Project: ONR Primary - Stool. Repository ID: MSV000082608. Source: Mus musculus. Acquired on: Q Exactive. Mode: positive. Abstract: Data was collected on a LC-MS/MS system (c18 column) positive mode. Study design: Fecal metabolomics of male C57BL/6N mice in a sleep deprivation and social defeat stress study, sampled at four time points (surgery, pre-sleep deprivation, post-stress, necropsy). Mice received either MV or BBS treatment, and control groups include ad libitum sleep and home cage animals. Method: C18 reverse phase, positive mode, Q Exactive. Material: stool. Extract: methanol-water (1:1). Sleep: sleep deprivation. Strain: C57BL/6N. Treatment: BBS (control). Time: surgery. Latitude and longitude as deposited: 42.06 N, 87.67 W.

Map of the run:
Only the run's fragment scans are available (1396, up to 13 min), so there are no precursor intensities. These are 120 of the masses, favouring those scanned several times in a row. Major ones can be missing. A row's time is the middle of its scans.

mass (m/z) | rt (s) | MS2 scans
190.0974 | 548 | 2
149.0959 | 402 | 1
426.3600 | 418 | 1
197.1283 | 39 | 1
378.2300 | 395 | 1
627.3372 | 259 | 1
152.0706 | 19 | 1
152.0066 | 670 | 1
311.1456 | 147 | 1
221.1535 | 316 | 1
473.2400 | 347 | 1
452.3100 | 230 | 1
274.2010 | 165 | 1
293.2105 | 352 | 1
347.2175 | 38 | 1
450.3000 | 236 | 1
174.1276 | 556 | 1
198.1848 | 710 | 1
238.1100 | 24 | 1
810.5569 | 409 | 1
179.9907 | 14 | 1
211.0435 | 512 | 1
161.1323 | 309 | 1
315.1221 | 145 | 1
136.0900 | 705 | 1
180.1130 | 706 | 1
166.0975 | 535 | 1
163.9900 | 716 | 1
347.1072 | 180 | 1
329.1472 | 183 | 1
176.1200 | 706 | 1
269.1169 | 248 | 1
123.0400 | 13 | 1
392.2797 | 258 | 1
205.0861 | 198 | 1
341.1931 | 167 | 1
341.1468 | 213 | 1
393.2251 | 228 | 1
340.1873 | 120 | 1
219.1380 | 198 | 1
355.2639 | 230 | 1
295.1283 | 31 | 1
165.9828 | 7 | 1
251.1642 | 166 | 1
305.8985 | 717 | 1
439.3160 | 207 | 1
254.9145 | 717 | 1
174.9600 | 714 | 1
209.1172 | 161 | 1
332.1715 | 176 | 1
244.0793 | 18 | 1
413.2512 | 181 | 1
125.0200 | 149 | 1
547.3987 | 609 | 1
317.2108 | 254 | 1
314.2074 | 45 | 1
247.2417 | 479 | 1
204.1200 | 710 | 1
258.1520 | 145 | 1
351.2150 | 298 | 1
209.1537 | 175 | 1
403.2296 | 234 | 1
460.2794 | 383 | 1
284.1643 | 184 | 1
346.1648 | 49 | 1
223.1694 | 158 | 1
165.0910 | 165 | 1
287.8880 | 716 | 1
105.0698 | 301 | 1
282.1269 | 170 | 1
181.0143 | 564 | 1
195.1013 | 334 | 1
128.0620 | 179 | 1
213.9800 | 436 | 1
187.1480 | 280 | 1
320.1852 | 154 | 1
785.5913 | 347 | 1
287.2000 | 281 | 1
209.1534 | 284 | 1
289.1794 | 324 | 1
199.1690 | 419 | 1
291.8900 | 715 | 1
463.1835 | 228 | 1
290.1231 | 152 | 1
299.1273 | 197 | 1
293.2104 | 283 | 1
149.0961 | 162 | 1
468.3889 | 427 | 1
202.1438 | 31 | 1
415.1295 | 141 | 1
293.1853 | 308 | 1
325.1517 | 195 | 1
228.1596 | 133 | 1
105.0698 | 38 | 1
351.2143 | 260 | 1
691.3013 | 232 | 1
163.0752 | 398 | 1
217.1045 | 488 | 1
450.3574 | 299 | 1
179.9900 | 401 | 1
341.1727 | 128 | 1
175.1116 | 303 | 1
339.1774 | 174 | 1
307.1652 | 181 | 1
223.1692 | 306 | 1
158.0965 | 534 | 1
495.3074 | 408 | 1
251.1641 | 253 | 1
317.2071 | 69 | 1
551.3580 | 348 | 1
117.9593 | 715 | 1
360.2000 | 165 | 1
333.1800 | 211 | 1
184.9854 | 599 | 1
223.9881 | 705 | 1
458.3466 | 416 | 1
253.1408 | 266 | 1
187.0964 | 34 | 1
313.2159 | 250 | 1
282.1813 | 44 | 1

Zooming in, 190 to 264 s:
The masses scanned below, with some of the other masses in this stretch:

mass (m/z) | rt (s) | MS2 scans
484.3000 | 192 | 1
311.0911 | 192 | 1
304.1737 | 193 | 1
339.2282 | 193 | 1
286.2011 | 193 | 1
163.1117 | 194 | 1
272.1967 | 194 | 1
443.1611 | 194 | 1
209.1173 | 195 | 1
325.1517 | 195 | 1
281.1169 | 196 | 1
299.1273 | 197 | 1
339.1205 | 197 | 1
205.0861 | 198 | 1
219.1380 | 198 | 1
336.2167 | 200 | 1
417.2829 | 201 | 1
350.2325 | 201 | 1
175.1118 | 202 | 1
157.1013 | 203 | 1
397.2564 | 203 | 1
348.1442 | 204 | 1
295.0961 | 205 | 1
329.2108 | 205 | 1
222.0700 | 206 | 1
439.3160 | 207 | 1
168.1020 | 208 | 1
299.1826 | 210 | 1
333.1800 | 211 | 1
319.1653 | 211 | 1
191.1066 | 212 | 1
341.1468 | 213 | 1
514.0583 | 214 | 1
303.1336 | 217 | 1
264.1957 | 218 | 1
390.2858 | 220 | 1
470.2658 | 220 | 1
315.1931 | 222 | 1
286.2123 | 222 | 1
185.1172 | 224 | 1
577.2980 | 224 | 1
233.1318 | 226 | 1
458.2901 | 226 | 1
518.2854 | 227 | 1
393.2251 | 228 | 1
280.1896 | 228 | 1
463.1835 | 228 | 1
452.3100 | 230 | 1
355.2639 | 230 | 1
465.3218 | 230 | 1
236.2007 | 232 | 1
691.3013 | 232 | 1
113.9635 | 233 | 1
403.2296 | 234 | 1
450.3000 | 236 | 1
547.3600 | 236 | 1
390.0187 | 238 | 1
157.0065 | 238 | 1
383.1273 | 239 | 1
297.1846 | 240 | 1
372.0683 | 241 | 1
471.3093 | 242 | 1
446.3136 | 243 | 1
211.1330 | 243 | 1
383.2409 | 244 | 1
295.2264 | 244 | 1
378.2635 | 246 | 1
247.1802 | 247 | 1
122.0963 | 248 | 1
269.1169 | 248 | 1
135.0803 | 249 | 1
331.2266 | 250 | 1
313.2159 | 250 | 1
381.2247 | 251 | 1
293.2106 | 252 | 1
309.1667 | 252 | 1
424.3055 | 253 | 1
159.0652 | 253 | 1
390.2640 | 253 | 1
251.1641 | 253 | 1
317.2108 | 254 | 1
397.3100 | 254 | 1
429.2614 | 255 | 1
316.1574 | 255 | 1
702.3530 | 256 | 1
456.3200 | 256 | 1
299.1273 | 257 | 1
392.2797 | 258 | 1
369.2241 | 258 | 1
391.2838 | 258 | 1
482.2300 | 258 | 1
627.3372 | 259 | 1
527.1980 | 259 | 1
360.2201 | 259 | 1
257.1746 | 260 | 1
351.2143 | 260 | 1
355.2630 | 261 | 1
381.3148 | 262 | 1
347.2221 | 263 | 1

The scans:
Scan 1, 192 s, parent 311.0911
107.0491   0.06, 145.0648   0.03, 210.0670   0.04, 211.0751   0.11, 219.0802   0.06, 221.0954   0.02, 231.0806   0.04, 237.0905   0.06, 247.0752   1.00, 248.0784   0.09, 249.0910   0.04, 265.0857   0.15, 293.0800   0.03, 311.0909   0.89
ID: Likely formula C18H14O5 ([M+H]+, ion C18H15O5+). Estimated probability 0.97.
Peaks:
  107.0491 C7H7O+
  211.0751 C14H11O2+ (loss of C4H4O3)
  219.0802 C16H11O+ (loss of C2H4O4)
  237.0905 C16H13O2+ (loss of C2H2O3)
  247.0752 C17H11O2+ (loss of CH2O2 + H2O)
  265.0857 C17H13O3+ (loss of CH2O2)
  311.0909 C18H15O5+ precursor

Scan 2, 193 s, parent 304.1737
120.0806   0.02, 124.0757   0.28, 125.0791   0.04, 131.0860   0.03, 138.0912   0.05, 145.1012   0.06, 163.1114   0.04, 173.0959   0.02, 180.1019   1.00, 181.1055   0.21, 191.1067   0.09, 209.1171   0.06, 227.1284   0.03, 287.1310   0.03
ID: Fragments with one fitting formula: 145.1012 C11H13+, 124.0757 C7H10NO+.

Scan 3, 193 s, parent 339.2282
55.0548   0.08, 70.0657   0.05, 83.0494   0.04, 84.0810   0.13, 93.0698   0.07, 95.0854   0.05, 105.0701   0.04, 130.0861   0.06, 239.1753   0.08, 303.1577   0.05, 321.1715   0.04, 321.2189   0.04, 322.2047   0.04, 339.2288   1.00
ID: Best ion formula, uncertain: C18H31N2O4+. Estimated probability 0.76.
Peaks:
  55.0548 C4H7+
  70.0657 C4H8N+
  83.0494 C5H7O+
  84.0810 C5H10N+
  93.0698 C7H9+
  95.0854 C7H11+
  105.0701 C8H9+
  130.0861 C6H12NO2+
  239.1753 C13H23N2O2+ (loss of C5H8O2)
  339.2288 C18H31N2O4+ precursor
Possible structures for C18H30N2O4 [M+H]+ (probability):
  CC1=CCCC2C(CC1)C2COC(=O)NCCCCC(N)C(=O)O, p=0.10
  O=C(OCCN1CCN(CCOC(=O)C2CCC2)CC1)C1CCC1, p=0.03
  none of these, p=0.87

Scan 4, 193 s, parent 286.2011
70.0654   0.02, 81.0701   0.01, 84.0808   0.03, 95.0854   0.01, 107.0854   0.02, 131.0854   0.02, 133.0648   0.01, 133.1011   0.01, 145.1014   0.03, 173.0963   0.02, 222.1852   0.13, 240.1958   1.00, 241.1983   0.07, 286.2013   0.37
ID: The ion is C15H28NO4+. Estimated probability 0.98. Likely class: Carboxylic acids and derivatives.
Peaks:
  222.1852 C14H24NO+ (loss of CH2O2 + H2O)
  240.1958 C14H26NO2+ (loss of CH2O2)
  286.2013 C15H28NO4+ precursor

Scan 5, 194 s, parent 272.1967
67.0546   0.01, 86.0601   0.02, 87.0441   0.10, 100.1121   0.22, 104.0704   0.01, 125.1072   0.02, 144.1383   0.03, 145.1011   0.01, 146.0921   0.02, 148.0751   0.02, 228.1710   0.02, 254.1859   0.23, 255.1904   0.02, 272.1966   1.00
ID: Best ion formula, uncertain: C13H26N3O3+. Estimated probability 0.82.
Peaks:
  86.0601 C4H8NO+ (loss of C9H18N2O2)
  87.0441 C4H7O2+ (loss of C9H19N3O)
  100.1121 C6H14N+ (loss of C7H12N2O3)
  104.0704 C4H10NO2+ (loss of C9H16N2O)
  125.1072 C7H13N2+ (loss of C6H13NO3)
  144.1383 C8H18NO+ (loss of C5H8N2O2)
  146.0921 C5H12N3O2+ (loss of C8H14O)
  148.0751 C9H10NO+
  228.1710 C11H22N3O2+ (loss of C2H4O)
  254.1859 C13H24N3O2+ (loss of H2O)
  272.1966 C13H26N3O3+ precursor

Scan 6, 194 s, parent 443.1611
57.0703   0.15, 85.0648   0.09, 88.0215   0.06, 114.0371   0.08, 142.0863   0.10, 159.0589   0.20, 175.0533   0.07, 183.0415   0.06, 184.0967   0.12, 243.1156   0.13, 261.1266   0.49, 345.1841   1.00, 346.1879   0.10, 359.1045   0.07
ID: Likely formula C16H31N2O8PS ([M+H]+, ion C16H32N2O8PS+). Estimated probability 0.92.
Peaks:
  57.0703 C4H9+
  85.0648 C5H9O+
  88.0215 C3H6NS+
  114.0371 C5H8NS+
  142.0863 C7H12NO2+
  159.0589 C6H11N2OS+
  183.0415 C5H12O5P+
  184.0967 C9H14NO3+
  243.1156 C11H19N2O2S+
  261.1266 C11H21N2O3S+ (loss of C5H11O5P)
  345.1841 C16H29N2O4S+ (loss of H3PO4)
  359.1045 C11H24N2O7PS+ (loss of C5H8O)

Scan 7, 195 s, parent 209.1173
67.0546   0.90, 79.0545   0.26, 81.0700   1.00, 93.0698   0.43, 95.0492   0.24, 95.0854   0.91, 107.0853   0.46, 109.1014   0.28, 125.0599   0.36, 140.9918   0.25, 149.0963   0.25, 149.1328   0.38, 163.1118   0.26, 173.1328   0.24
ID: The ion is C12H17O3+. Estimated probability 1.00.
Peaks:
  67.0546 C5H7+ (loss of C7H10O3)
  79.0545 C6H7+ (loss of C6H10O3)
  81.0700 C6H9+ (loss of C6H8O3)
  93.0698 C7H9+ (loss of C5H8O3)
  95.0492 C6H7O+ (loss of C6H10O2)
  95.0854 C7H11+ (loss of C5H6O3)
  107.0853 C8H11+ (loss of C4H6O3)
  109.1014 C8H13+ (loss of C4H4O3)
  125.0599 C7H9O2+ (loss of C5H8O)
  149.0963 C10H13O+ (loss of C2H4O2)
  163.1118 C11H15O+ (loss of CH2O2)

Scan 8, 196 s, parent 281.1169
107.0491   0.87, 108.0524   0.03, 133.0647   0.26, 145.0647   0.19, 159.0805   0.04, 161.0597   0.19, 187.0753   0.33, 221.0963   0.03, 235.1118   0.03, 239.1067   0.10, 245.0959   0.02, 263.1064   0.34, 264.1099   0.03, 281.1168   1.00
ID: The ion is C18H17O3+. Estimated probability 1.00.
Peaks:
  107.0491 C7H7O+ (loss of C11H10O2)
  133.0647 C9H9O+ (loss of C9H8O2)
  145.0647 C10H9O+ (loss of C8H8O2)
  159.0805 C11H11O+ (loss of C7H6O2)
  161.0597 C10H9O2+ (loss of C8H8O)
  187.0753 C12H11O2+ (loss of C6H6O)
  239.1067 C16H15O2+ (loss of C2H2O)
  263.1064 C18H15O2+ (loss of H2O)
  281.1168 C18H17O3+ precursor

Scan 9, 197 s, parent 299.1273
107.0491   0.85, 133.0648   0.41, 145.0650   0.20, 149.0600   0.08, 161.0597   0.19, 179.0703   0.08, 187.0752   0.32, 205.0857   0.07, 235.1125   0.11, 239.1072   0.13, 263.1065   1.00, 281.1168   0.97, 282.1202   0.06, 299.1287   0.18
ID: Putatively Enterolactone (C18H18O4, [M+H]+): C1(=O)OCC(Cc2cccc(O)c2)C1Cc1cccc(O)c1.
Peaks:
  107.0491 C7H7O+ (piece *Cc1cccc(O)c1)
  133.0648 C9H9O+ (loss of C9H10O3)
  145.0650 C10H9O+ (loss of C8H10O3)
  149.0600 C9H9O2+ (loss of C9H10O2)
  161.0597 C10H9O2+ (loss of C8H10O2)
  179.0703 C10H11O3+ (loss of C8H8O)
  187.0752 C12H11O2+ (loss of C6H8O2)
  205.0857 C12H13O3+ (loss of C6H6O)
  235.1125 C17H15O+ (loss of CH2O2 + H2O)
  239.1072 C16H15O2+ (loss of C2H4O2)
  263.1065 C18H15O2+ (loss of 2 H2O)
  281.1168 C18H17O3+ (loss of H2O)
  299.1287 C18H19O4+ precursor

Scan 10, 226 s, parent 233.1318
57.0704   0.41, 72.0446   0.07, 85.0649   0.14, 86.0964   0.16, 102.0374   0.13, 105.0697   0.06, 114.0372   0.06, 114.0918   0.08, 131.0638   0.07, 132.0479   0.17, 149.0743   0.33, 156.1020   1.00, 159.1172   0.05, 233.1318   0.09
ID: Likely formula C10H20N2O2S ([M+H]+, ion C10H21N2O2S+). Estimated probability 0.98.
Peaks:
  57.0704 C4H9+ (loss of C6H12N2O2S)
  72.0446 C3H6NO+ (loss of C7H15NOS)
  85.0649 C5H9O+ (loss of C5H12N2OS)
  86.0964 C5H12N+ (loss of C5H9NO2S)
  102.0374 C4H8NS+ (loss of C6H13NO2)
  105.0697 C8H9+
  114.0372 C5H8NS+ (loss of C5H13NO2)
  114.0918 C6H12NO+ (loss of C4H9NOS)
  131.0638 C5H11N2S+ (loss of C5H10O2)
  132.0479 C5H10NOS+ (loss of C5H11NO)
  149.0743 C5H13N2OS+ (loss of C5H8O)
  156.1020 C8H14NO2+ (loss of C2H7NS)
  233.1318 C10H21N2O2S+ precursor
Possible structures for C10H20N2O2S [M+H]+ (probability):
  CCC(C)C(=O)NCCC(=O)NCCS (in silico), p=0.15
  none of these, p=0.85

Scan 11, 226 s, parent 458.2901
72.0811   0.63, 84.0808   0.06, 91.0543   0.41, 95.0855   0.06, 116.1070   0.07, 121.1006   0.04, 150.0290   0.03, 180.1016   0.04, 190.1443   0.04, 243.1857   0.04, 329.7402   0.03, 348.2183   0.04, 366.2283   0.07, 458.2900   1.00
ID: Best ion formula, uncertain: C27H40NO5+. Estimated probability 0.82.
Peaks:
  72.0811 C4H10N+
  84.0808 C5H10N+
  91.0543 C7H7+
  95.0855 C7H11+
  116.1070 C6H14NO+
  121.1006 C9H13+
  180.1016 C10H14NO2+
  190.1443 C9H20NO3+
  348.2183 C20H30NO4+ (loss of C7H10O)
  366.2283 C20H32NO5+ (loss of C7H8)
  458.2900 C27H40NO5+ precursor

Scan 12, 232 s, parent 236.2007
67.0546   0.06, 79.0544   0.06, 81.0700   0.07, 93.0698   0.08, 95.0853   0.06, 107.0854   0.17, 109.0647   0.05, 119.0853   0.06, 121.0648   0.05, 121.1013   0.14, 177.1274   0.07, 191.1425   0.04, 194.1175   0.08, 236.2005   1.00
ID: The ion is C15H26NO+. Estimated probability 0.99.
Peaks:
  67.0546 C5H7+ (loss of C10H19NO)
  79.0544 C6H7+ (loss of C9H19NO)
  81.0700 C6H9+ (loss of C9H17NO)
  93.0698 C7H9+ (loss of C8H17NO)
  95.0853 C7H11+ (loss of C8H15NO)
  107.0854 C8H11+ (loss of C7H15NO)
  109.0647 C7H9O+ (loss of C8H17N)
  119.0853 C9H11+ (loss of C6H15NO)
  121.0648 C8H9O+ (loss of C7H17N)
  121.1013 C9H13+ (loss of C6H13NO)
  177.1274 C12H17O+ (loss of C3H9N)
  191.1425 C13H19O+ (loss of C2H7N)
  236.2005 C15H26NO+ precursor
Possible structures (probability):
  CCN(C=C1C(=O)C2(C)CCC1C2(C)C)CC as [M+H]+, p=0.06
  Nootkatone, C=C(C)C1CCC2=CC(=O)CC(C)C2(C)C1 as [M+NH4]+, p=0.06
  none of these, p=0.88

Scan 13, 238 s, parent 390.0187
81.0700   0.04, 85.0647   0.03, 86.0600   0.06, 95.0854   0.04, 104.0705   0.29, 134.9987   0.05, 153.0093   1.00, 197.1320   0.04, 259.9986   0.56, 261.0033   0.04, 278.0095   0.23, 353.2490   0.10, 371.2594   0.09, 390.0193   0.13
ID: Likely formula C14H13N3O5S2 ([M+Na]+, ion C14H13N3NaO5S2+). Estimated probability 0.95. Likely class: Benzothiazines.
Peaks:
  86.0600 C4H8NO+
  134.9987 C4H4N2NaS+
  153.0093 C4H6N2NaOS+
  259.9986 C10H7NNaO4S+ (loss of C4H6N2OS)
  278.0095 C10H9NNaO5S+ (loss of C4H4N2S)
  390.0193 C14H13N3NaO5S2+ precursor
Possible structures for C14H13N3O5S2 [M+Na]+ (probability):
  5'-hydroxymethyl-5'-desmethylmeloxicam, CN1C(C(=O)Nc2ncc(CO)s2)=C(O)c2ccccc2S1(=O)=O, p=0.48
  Cc1cnc(N(O)C(=O)C2=C(O)c3ccccc3S(=O)(=O)N2C)s1, p=0.07
  Cc1cnc(NOC(=O)C2=C(O)c3ccccc3S(=O)(=O)N2C)s1, p=0.03
  none of these, p=0.42

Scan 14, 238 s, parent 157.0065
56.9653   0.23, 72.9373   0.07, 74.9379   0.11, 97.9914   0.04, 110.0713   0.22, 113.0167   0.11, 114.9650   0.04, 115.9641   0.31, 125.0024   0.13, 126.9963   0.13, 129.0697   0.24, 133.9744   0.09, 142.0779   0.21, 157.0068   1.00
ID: Mass differences fit CH2O to 126.9963, CO2 to 113.0167.

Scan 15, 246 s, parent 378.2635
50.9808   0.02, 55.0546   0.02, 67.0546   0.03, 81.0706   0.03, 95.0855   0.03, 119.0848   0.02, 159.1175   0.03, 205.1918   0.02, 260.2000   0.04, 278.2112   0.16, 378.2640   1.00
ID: The ion is C22H36NO4+. Estimated probability 0.99.
Peaks:
  55.0546 C4H7+
  67.0546 C5H7+
  81.0706 C6H9+
  95.0855 C7H11+
  119.0848 C9H11+
  159.1175 C12H15+
  260.2000 C17H26NO+ (loss of C5H10O3)
  278.2112 C17H28NO2+ (loss of C5H8O2)
  378.2640 C22H36NO4+ precursor

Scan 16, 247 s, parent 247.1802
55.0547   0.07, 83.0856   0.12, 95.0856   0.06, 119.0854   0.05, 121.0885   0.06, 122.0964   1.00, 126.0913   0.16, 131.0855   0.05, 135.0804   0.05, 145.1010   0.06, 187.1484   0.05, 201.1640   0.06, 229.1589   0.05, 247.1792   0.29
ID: The ion is C15H23N2O+. Estimated probability 0.98.
Peaks:
  55.0547 C4H7+ (loss of C11H16N2O)
  83.0856 C6H11+ (loss of C9H12N2O)
  95.0856 C7H11+ (loss of C8H12N2O)
  119.0854 C9H11+ (loss of C6H12N2O)
  122.0964 C8H12N+ (loss of C7H11NO)
  126.0913 C7H12NO+ (loss of C8H11N)
  131.0855 C10H11+ (loss of C5H12N2O)
  135.0804 C9H11O+ (loss of C6H12N2)
  145.1010 C11H13+ (loss of C4H10N2O)
  187.1484 C14H19+ (loss of CH4N2O)
  247.1792 C15H23N2O+ precursor

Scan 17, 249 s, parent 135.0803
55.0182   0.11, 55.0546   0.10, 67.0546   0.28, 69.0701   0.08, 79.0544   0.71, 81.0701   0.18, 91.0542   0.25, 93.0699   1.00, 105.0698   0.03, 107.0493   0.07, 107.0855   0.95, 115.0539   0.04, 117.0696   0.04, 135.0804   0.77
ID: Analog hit: Benzyl alcohol | OCc1ccccc1 | [M+H]+ | delta +26.0157 | +C2H2. Formula C9H10O, [M+H]+. Likely change: C2H2 more (two carbons and a double bond). The formula is firmer than the structure.
Peaks:
  55.0546 C4H7+ (loss of C5H4O)
  67.0546 C5H7+ (loss of C4H4O)
  69.0701 C5H9+ (loss of C4H2O)
  79.0544 C6H7+ (loss of C3H4O)
  81.0701 C6H9+ (loss of C3H2O)
  91.0542 C7H7+ (loss of C2H4O)
  93.0699 C7H9+ (loss of C2H2O)
  105.0698 C8H9+ (loss of CH2O)
  107.0855 C8H11+ (loss of CO)
  117.0696 C9H9+ (loss of H2O)
  135.0804 C9H11O+ precursor

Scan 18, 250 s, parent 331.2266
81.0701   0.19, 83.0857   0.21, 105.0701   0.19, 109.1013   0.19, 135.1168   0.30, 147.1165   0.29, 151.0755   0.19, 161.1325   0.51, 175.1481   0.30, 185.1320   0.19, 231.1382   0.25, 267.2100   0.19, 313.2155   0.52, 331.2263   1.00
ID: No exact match. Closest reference: Androsterone, CC12CCC3C(CCC4CC(O)CCC43C)C1CCC2=O ([M+H-H2O]+ 273.2213), shifted by +58.0055 (+C2H2O2). That gives C21H31O3+. The formula is firmer than the structure.
Peaks:
  81.0701 C6H9+
  83.0857 C6H11+
  105.0701 C8H9+
  109.1013 C8H13+
  135.1168 C10H15+ (loss of C11H16O3)
  147.1165 C11H15+ (loss of C10H16O3)
  151.0755 C9H11O2+ (loss of C12H20O)
  161.1325 C12H17+ (loss of C9H14O3)
  175.1481 C13H19+ (loss of C8H12O3)
  185.1320 C14H17+ (loss of C7H14O3)
  231.1382 C15H19O2+ (loss of C6H12O)
  313.2155 C21H29O2+ (loss of H2O)
  331.2263 C21H31O3+ precursor

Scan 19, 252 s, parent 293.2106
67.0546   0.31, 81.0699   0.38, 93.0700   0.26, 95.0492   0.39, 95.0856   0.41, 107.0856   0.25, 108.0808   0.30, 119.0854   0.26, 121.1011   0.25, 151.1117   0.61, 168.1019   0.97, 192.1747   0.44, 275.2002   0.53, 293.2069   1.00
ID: Mass differences fit H2O to 275.2002. Fragments with one fitting formula: 151.1117 C10H15O+, 121.1011 C9H13+, 119.0854 C9H11+, 107.0856 C8H11+, 95.0856 C7H11+, 95.0492 C6H7O+, 93.0700 C7H9+, 81.0699 C6H9+, 67.0546 C5H7+.

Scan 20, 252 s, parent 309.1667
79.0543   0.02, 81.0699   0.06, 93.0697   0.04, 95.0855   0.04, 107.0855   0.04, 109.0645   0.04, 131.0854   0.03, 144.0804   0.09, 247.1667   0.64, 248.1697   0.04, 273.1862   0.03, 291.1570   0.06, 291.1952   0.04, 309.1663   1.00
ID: Likely formula C15H26O5 ([M+Na]+, ion C15H26NaO5+). Estimated probability 0.93.
Peaks:
  81.0699 C6H9+
  93.0697 C7H9+
  95.0855 C7H11+
  107.0855 C8H11+
  109.0645 C7H9O+
  131.0854 C10H11+
  247.1667 C14H24NaO2+ (loss of CH2O3)
  291.1570 C15H24NaO4+ (loss of H2O)
  309.1663 C15H26NaO5+ precursor

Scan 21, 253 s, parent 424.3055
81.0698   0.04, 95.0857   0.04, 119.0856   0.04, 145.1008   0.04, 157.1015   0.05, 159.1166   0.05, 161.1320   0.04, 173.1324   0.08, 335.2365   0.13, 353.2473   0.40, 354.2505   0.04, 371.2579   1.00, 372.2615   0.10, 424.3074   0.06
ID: Level 3: C24H38O5 | [M+NH4]+ | 3-Dehydrocholic acid or isomer | CC(CCC(=O)O)C1CCC2C3C(O)CC4CC(=O)CCC4(C)C3CC(O)C12C.
Peaks:
  81.0698 C6H9+
  95.0857 C7H11+
  119.0856 C9H11+
  145.1008 C11H13+
  157.1015 C12H13+
  159.1166 C12H15+
  173.1324 C13H17+
  335.2365 C24H31O+
  353.2473 C24H33O2+
  371.2579 C24H35O3+ (loss of 2 H2O + NH3)
  424.3074 C24H42NO5+ precursor

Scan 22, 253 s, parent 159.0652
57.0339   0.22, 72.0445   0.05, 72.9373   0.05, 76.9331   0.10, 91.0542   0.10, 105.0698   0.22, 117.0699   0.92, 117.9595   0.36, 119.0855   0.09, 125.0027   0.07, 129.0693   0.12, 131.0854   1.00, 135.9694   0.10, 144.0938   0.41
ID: Best ion formula, uncertain: C7H11O4+. A better scan would help confirm this.

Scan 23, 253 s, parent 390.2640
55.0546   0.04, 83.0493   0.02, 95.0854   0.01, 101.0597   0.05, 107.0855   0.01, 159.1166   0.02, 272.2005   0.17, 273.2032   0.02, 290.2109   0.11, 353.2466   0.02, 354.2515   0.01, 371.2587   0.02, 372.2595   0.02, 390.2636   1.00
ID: Best ion formula, uncertain: C23H36NO4+. Estimated probability 0.59.
Peaks:
  55.0546 C4H7+
  83.0493 C5H7O+
  95.0854 C7H11+
  101.0597 C5H9O2+
  107.0855 C8H11+
  159.1166 C12H15+
  272.2005 C18H26NO+ (loss of C5H10O3)
  290.2109 C18H28NO2+ (loss of C5H8O2)
  390.2636 C23H36NO4+ precursor

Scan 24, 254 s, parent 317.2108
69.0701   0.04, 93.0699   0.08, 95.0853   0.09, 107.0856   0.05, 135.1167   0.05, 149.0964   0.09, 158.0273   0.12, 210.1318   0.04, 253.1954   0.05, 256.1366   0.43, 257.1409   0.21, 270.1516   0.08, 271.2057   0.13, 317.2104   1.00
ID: Likely formula C20H28O3 ([M+H]+, ion C20H29O3+).

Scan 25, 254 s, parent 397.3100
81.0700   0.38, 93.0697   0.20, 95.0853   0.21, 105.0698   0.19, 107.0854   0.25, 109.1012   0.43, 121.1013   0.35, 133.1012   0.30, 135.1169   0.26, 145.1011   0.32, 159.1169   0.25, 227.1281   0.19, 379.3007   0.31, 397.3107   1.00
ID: Mass differences fit H2O to 379.3007. Fragments with one fitting formula: 159.1169 C12H15+, 145.1011 C11H13+, 135.1169 C10H15+, 133.1012 C10H13+, 121.1013 C9H13+, 109.1012 C8H13+, 107.0854 C8H11+, 105.0698 C8H9+, 95.0853 C7H11+, 93.0697 C7H9+, 81.0700 C6H9+.

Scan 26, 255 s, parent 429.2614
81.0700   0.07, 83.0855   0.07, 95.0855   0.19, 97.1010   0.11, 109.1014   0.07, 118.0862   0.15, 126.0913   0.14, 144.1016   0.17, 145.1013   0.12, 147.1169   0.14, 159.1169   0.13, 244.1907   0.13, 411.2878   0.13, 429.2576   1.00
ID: Elutes with scan 21, and the two masses fit one molecule, C24H38O5, as [M+NH4]+ there and [M+Na]+ here. From this scan alone: Fragments with one fitting formula: 159.1169 C12H15+, 147.1169 C11H15+, 145.1013 C11H13+, 144.1016 C7H14NO2+, 126.0913 C7H12NO+, 118.0862 C5H12NO2+, 109.1014 C8H13+, 97.1010 C7H13+, 95.0855 C7H11+, 83.0855 C6H11+, 81.0700 C6H9+.

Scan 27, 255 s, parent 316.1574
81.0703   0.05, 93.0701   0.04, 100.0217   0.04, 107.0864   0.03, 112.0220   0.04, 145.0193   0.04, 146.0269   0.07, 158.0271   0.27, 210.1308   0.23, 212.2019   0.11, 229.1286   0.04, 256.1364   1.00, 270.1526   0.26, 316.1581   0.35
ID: Best ion formula, uncertain: C15H26NO4S+. A better scan would help confirm this. Estimated probability 0.75.
Peaks:
  81.0703 C6H9+
  100.0217 C4H6NS+
  146.0269 C5H8NO2S+ (loss of C10H18O2)
  158.0271 C6H8NO2S+ (loss of C9H18O2)
  210.1308 C12H20NS+ (loss of C3H6O4)
  256.1364 C13H22NO2S+ (loss of C2H4O2)
  270.1526 C14H24NO2S+ (loss of CH2O2)
  316.1581 C15H26NO4S+ precursor

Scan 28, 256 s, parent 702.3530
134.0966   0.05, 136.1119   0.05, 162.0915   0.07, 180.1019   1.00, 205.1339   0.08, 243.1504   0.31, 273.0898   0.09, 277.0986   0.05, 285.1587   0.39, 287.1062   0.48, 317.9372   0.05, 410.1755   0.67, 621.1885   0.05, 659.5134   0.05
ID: Fragments with one fitting formula: 136.1119 C9H14N+, 134.0966 C9H12N+.

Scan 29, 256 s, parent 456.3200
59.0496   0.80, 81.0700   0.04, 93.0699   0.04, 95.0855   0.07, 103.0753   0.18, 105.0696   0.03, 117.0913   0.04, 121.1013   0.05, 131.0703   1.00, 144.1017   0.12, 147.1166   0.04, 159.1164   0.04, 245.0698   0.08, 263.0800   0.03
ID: Fragments with one fitting formula: 144.1017 C7H14NO2+, 131.0703 C6H11O3+, 103.0753 C5H11O2+, 95.0855 C7H11+, 59.0496 C3H7O+.

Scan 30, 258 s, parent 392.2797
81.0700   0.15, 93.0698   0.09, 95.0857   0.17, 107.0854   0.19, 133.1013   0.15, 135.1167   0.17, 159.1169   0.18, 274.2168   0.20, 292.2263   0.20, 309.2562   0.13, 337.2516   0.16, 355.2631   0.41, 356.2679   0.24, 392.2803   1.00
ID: The ion is C23H38NO4+. Estimated probability 0.96.
Peaks:
  81.0700 C6H9+
  93.0698 C7H9+
  95.0857 C7H11+
  107.0854 C8H11+
  133.1013 C10H13+
  135.1167 C10H15+
  159.1169 C12H15+
  274.2168 C18H28NO+ (loss of C5H10O3)
  292.2263 C18H30NO2+ (loss of C5H8O2)
  392.2803 C23H38NO4+ precursor

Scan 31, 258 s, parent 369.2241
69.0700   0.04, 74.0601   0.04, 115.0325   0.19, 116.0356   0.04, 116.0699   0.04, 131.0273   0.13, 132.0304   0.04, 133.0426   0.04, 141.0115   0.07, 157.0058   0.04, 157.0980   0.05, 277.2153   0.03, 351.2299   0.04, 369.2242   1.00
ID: Best ion formula, uncertain: C18H34NaO6+. The call may need more than this one scan.

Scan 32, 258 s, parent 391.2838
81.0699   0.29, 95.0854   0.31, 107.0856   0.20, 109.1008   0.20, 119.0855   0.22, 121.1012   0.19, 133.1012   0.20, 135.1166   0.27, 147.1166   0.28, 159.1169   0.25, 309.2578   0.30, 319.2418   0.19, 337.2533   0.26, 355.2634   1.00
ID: Likely formula C24H38O4 ([M+H]+, ion C24H39O4+). Estimated probability 0.90.
Peaks:
  81.0699 C6H9+
  95.0854 C7H11+
  107.0856 C8H11+
  109.1008 C8H13+
  119.0855 C9H11+
  121.1012 C9H13+
  133.1012 C10H13+
  135.1166 C10H15+
  147.1166 C11H15+
  159.1169 C12H15+
  309.2578 C23H33+
  319.2418 C24H31+
  337.2533 C24H33O+ (loss of 3 H2O)
  355.2634 C24H35O2+ (loss of 2 H2O)

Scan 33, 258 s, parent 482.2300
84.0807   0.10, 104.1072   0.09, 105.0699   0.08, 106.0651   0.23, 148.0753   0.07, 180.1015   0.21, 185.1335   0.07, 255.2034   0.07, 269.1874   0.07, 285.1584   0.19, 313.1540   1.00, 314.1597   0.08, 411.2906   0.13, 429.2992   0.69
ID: Fragments with one fitting formula: 106.0651 C7H8N+, 105.0699 C8H9+, 104.1072 C5H14NO+, 84.0807 C5H10N+.

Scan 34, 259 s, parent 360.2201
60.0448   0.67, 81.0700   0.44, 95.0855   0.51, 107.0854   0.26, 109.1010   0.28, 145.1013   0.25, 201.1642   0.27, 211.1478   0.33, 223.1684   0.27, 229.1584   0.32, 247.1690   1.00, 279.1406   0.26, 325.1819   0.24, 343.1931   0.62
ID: Best ion formula, uncertain: C18H34NO4S+. Estimated probability 0.74.
Peaks:
  60.0448 C2H6NO+
  81.0700 C6H9+
  95.0855 C7H11+
  107.0854 C8H11+
  109.1010 C8H13+
  145.1013 C11H13+
  201.1642 C15H21+
  211.1478 C16H19+
  223.1684 C14H23O2+ (loss of C4H11NO2S)
  229.1584 C16H21O+
  247.1690 C16H23O2+
  279.1406 C16H23O2S+
  325.1819 C18H29O3S+ (loss of H2O + NH3)
  343.1931 C18H31O4S+ (loss of NH3)

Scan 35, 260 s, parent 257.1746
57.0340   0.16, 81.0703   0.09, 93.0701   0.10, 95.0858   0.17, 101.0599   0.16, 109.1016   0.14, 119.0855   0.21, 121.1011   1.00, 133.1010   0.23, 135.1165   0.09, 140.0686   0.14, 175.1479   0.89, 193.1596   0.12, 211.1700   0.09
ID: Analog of Dodecanedioic acid (O=C(O)CCCCCCCCCCC(=O)O); mass difference +26.0157, +C2H2. Formula C14H24O4, [M+H]+. The scaffold is a hypothesis.
Peaks:
  57.0340 C3H5O+
  81.0703 C6H9+ (loss of C8H16O4)
  93.0701 C7H9+ (loss of C7H16O4)
  95.0858 C7H11+ (loss of C7H14O4)
  101.0599 C5H9O2+ (loss of C9H16O2)
  109.1016 C8H13+ (loss of C6H12O4)
  119.0855 C9H11+
  121.1011 C9H13+ (loss of C5H12O4)
  133.1010 C10H13+
  135.1165 C10H15+ (loss of C4H10O4)
  175.1479 C13H19+
  211.1700 C13H23O2+ (loss of CH2O2)

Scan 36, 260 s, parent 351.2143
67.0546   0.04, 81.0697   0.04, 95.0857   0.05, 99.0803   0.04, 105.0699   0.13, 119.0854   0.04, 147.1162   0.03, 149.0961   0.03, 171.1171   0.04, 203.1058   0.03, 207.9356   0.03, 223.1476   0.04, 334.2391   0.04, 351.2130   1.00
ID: Best ion formula, uncertain: C18H32NaO5+. A better scan would help confirm this. Estimated probability 0.69.
Peaks:
  67.0546 C5H7+
  81.0697 C6H9+
  95.0857 C7H11+
  99.0803 C6H11O+
  105.0699 C8H9+
  119.0854 C9H11+
  147.1162 C11H15+
  149.0961 C10H13O+
  171.1171 C13H15+
  223.1476 C17H19+
  351.2130 C18H32NaO5+ precursor

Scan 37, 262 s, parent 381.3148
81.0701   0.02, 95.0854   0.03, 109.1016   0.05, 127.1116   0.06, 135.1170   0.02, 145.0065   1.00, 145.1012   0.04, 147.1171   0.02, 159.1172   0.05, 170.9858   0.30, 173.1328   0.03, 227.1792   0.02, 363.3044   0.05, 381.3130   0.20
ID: The ion is C27H41O+. Much of the strong signal is not assigned to this ion.

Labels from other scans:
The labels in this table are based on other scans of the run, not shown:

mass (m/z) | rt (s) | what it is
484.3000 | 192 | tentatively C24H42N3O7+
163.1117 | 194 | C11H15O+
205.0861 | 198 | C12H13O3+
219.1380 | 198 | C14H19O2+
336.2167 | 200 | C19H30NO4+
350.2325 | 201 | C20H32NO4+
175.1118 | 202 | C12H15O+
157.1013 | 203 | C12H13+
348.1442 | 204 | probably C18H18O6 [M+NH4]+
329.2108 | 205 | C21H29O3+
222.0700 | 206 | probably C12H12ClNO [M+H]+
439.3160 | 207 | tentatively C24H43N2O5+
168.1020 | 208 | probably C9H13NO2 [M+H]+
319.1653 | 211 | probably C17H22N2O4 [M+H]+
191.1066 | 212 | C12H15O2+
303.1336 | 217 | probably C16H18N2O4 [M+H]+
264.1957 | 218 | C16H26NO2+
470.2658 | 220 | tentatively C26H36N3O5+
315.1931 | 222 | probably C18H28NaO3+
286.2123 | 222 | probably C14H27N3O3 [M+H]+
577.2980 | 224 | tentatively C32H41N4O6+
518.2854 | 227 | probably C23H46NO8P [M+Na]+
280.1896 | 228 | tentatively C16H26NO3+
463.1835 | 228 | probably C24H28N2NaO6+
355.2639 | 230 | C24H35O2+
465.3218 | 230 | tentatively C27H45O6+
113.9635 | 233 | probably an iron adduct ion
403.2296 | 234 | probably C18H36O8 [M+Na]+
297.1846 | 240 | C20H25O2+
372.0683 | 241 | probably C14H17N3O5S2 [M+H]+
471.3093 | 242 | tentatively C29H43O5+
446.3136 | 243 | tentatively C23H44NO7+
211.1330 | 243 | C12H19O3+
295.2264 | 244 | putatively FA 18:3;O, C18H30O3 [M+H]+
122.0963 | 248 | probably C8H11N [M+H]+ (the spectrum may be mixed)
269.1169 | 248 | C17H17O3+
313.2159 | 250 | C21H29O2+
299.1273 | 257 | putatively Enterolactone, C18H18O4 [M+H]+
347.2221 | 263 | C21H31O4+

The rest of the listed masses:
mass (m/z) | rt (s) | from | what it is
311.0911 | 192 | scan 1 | probably C18H14O5 [M+H]+
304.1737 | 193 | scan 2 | unknown
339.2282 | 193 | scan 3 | tentatively C18H31N2O4+
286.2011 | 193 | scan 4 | C15H28NO4+
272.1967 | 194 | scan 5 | tentatively C13H26N3O3+
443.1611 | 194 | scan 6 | probably C16H31N2O8PS [M+H]+
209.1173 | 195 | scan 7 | C12H17O3+
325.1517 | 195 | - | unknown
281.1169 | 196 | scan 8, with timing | probably [M+H-H2O]+ of the molecule that gives 299.1273 (putatively Enterolactone)
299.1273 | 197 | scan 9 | putatively Enterolactone, C18H18O4 [M+H]+
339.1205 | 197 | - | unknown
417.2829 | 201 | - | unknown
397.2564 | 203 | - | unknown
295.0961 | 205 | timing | probably [M+H-2H2O]+ of the molecule that gives 348.1442 (C18H18O6)
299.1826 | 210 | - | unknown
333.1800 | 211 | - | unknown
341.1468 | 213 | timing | probably [M+Na]+ of the molecule that gives 319.1653 (C17H22N2O4)
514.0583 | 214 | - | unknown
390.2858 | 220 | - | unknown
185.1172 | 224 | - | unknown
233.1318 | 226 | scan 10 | probably C10H20N2O2S [M+H]+
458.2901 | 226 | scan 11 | tentatively C27H40NO5+
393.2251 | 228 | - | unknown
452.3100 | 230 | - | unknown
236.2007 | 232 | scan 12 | C15H26NO+
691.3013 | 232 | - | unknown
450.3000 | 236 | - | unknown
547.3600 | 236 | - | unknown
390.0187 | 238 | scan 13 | probably C14H13N3O5S2 [M+Na]+
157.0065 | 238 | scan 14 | unknown
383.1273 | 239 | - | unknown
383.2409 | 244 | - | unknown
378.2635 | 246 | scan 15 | C22H36NO4+
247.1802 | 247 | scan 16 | C15H23N2O+
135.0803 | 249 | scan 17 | probably C9H10O [M+H]+
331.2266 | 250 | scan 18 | C21H31O3+
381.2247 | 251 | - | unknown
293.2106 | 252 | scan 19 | unknown
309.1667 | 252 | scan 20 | probably C15H26O5 [M+Na]+
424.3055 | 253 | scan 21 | tentatively 3-Dehydrocholic acid or an isomer, C24H38O5 [M+NH4]+
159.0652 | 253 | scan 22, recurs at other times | tentatively C7H11O4+ (perhaps background, or a peak's tail)
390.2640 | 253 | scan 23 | tentatively C23H36NO4+
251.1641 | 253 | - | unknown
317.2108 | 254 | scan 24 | probably C20H28O3 [M+H]+
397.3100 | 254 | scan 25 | unknown
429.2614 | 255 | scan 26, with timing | probably [M+Na]+ of the molecule that gives 424.3055 (tentatively 3-Dehydrocholic acid or an isomer)
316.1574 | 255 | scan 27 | tentatively C15H26NO4S+
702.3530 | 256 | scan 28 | unknown
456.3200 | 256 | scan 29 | unknown
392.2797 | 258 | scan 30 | C23H38NO4+
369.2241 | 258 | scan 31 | tentatively C18H34NaO6+
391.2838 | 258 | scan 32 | probably C24H38O4 [M+H]+
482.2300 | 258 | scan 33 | unknown
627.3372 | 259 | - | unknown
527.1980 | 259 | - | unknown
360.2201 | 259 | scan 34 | tentatively C18H34NO4S+
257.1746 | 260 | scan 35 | probably C14H24O4 [M+H]+
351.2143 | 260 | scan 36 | tentatively C18H32NaO5+
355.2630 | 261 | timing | probably [M+H-2H2O]+ of the molecule that gives 391.2838 (C24H38O4)
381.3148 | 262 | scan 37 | probably C27H41O+ (the spectrum may be mixed)

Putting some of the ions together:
- At 197 s, 2 masses probably come from one molecule, putatively Enterolactone (C18H18O4): 299.1273 [M+H]+ and 281.1169 [M+H-H2O]+.
- At 204 s, 2 masses probably come from one molecule, C18H18O6: 348.1442 [M+NH4]+ and 295.0961 [M+H-2H2O]+.
- At 211 s, 2 masses probably come from one molecule, C17H22N2O4: 319.1653 [M+H]+ and 341.1468 [M+Na]+.
- At 253 s, 2 masses probably come from one molecule, tentatively 3-Dehydrocholic acid or an isomer (C24H38O5): 424.3055 [M+NH4]+ and 429.2614 [M+Na]+.
- At 258 s, 2 masses probably come from one molecule, C24H38O4: 391.2838 [M+H]+ and 355.2630 [M+H-2H2O]+.